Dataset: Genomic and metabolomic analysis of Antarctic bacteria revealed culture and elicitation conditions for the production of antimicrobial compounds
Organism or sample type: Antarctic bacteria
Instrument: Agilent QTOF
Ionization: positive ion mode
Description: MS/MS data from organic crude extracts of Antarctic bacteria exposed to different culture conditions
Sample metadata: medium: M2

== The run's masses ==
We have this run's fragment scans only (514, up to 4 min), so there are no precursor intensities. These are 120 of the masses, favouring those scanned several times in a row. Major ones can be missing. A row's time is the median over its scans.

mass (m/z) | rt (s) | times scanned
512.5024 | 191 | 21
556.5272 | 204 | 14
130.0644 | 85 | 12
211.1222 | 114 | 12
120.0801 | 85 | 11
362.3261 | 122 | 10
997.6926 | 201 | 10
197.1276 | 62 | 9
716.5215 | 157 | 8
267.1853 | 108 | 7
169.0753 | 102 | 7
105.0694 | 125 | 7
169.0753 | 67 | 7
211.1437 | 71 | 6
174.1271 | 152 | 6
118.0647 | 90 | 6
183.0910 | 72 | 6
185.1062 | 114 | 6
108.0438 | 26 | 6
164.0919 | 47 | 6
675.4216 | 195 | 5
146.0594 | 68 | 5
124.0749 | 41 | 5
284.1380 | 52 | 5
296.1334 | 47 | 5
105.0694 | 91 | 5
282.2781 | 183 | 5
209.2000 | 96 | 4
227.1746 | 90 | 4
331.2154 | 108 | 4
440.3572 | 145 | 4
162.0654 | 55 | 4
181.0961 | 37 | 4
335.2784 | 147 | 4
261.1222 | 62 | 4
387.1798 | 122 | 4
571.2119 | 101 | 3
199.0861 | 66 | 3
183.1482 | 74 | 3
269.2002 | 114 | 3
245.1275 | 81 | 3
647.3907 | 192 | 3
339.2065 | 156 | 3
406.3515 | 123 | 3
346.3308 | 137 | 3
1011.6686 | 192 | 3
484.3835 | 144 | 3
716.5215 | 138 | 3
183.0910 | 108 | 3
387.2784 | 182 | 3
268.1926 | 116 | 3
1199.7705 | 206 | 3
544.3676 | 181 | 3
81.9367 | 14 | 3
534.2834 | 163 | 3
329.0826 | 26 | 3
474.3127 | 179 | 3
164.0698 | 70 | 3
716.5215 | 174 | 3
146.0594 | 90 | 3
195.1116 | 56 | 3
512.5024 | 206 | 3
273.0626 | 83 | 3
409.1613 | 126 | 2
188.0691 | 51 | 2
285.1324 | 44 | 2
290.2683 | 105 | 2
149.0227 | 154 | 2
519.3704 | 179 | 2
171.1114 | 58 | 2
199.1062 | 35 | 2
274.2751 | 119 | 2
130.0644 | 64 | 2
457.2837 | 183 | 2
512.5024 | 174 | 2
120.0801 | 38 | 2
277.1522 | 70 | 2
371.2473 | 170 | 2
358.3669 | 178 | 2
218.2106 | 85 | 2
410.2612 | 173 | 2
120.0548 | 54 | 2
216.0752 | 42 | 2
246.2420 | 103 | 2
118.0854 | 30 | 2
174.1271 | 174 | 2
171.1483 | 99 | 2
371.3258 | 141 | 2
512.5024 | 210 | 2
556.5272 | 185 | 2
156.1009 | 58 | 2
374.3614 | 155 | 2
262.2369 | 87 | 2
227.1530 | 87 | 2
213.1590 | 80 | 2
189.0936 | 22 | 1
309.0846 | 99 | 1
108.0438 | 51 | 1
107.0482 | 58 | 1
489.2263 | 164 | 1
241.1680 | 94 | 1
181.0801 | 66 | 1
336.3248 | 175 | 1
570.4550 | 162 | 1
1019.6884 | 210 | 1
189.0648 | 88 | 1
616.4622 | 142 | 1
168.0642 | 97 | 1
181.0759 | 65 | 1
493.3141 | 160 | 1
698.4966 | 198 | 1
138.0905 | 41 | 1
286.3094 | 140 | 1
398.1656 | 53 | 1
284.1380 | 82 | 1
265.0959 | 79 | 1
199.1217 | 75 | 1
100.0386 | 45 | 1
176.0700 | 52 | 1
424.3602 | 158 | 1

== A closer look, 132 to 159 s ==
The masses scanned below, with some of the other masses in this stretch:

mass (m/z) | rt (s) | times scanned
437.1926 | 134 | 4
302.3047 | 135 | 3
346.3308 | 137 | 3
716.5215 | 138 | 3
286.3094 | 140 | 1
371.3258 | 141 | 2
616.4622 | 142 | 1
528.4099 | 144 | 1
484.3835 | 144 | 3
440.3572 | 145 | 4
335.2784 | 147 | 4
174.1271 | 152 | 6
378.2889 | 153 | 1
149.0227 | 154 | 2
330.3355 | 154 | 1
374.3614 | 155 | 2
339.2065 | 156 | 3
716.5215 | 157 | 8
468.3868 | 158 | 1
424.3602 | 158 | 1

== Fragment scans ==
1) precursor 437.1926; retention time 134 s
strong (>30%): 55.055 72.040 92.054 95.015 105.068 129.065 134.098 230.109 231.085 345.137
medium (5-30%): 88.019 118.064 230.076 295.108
Ion formula probably C24H30NaO6+. This scan alone may not settle the call.

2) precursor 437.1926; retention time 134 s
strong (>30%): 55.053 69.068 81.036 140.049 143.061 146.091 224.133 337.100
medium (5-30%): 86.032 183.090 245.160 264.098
Ion formula probably C24H30NaO6+. This scan alone may not settle the call. Some main peaks are unassigned, so the spectrum may be mixed.

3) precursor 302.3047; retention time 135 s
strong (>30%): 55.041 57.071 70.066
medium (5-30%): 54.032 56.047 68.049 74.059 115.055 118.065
Assigned product ions: 74.059 C3H8NO+, 70.066 C4H8N+, 57.071 C4H9+, 54.032 C3H4N+. Ion C18H40NO2+, likely [M+H]+ of C18H39NO2; structure open. Likely class: Organonitrogen compounds.
Possible structures for C18H39NO2 [M+H]+ (probability): 0.10 2,2'-(Tetradecylimino)diethanol, CCCCCCCCCCCCCCN(CCO)CCO; 0.90 not listed

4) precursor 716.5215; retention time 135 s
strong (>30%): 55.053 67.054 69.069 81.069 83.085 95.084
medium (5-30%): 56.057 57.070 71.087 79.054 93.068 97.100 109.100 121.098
Peaks explained: 69.069 C5H9+, 55.053 C4H7+. Ion formula probably C39H75NO8P+. Likely class: Glycerophospholipids.

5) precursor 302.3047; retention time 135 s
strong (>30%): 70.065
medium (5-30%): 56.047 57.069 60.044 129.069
Fragment formulas: 70.065 C4H8N+, 60.044 C2H6NO+, 57.069 C4H9+. Ion C18H40NO2+, likely [M+H]+ of C18H39NO2; structure open. Likely class: Fatty Acyls.
Possible structures (probability): 0.25 2,2'-(Tetradecylimino)diethanol, CCCCCCCCCCCCCCN(CCO)CCO as [M+H]+; 0.08 ethyl hexadecanoate, CCCCCCCCCCCCCCCC(=O)OCC as [M+NH4]+; 0.04 Hexyl laurate, CCCCCCCCCCCC(=O)OCCCCCC as [M+NH4]+; 0.63 not listed

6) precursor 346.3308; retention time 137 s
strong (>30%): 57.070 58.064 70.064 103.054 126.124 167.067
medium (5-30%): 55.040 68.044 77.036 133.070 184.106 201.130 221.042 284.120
Ion formula probably C20H44NO3+.

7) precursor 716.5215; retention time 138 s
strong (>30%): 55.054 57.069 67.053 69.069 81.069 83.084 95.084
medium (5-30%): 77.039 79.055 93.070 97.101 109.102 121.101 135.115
Ion formula probably C39H75NO8P+. Likely class: Glycerophospholipids.

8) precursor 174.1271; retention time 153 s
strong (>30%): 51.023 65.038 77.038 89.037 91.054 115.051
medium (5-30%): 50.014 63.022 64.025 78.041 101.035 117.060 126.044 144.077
Composition C12H16N+; not identified further. This scan alone may not settle the call.

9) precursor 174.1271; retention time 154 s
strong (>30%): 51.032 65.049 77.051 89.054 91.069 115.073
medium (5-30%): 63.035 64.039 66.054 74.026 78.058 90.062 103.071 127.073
Composition C12H16N+; not identified further. This scan alone may not settle the call. Some main peaks are unassigned, so the spectrum may be mixed.

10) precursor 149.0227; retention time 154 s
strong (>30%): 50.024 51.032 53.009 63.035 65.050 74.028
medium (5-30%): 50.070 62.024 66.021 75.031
Ion formula probably C8H5O3+. Some main peaks are unassigned, so the spectrum may be mixed.

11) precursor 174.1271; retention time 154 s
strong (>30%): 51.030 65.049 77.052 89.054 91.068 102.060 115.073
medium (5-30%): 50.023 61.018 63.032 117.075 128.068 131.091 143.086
Neutral losses: CH5N to 143.086. Composition C12H16N+; not identified further. This scan alone may not settle the call. Some main peaks are unassigned, so the spectrum may be mixed.

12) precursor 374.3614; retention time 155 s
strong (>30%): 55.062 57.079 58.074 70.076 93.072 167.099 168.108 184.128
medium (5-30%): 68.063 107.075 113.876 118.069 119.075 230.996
Ion formula probably C22H48NO3+. This ion alone may not settle the call. Some main peaks are unassigned, so the spectrum may be mixed.

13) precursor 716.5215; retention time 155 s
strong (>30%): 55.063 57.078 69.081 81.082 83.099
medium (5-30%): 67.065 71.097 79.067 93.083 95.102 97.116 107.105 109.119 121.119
Ion formula probably C39H75NO8P+. This scan alone may not settle the call. Some main peaks are unassigned, so the spectrum may be mixed.

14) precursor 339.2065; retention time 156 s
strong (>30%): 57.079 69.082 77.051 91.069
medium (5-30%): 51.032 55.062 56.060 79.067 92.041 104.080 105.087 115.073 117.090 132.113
Ion formula probably C21H27N2O2+. This scan alone may not settle the call. Some main peaks are unassigned, so the spectrum may be mixed.

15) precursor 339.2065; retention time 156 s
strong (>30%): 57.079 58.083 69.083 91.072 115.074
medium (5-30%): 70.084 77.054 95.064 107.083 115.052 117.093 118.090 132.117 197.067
Ion formula probably C21H27N2O2+. This scan alone may not settle the call. Some main peaks are unassigned, so the spectrum may be mixed.

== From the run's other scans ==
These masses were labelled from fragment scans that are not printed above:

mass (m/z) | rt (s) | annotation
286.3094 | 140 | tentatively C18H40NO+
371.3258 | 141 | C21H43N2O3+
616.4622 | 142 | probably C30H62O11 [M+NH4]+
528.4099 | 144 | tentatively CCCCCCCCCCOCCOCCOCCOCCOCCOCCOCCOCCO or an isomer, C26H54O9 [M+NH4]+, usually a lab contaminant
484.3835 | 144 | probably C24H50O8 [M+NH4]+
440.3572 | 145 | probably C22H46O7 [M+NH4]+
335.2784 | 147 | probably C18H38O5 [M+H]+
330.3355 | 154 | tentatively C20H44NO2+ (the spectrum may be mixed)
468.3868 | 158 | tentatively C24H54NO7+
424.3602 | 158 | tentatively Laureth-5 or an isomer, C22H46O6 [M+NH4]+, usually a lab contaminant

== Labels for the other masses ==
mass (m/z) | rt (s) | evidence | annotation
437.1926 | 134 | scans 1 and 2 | tentatively C24H30NaO6+
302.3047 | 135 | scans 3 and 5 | probably C18H39NO2 [M+H]+
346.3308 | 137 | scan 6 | tentatively C20H44NO3+
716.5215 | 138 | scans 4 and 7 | tentatively C39H75NO8P+
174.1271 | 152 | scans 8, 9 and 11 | probably C12H16N+
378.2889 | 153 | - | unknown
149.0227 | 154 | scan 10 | tentatively C8H5O3+ (the spectrum may be mixed)
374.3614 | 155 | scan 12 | tentatively C22H48NO3+ (the spectrum may be mixed)
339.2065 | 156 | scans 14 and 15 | tentatively C21H27N2O2+ (the spectrum may be mixed)
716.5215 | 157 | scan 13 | tentatively C39H75NO8P+ (the spectrum may be mixed)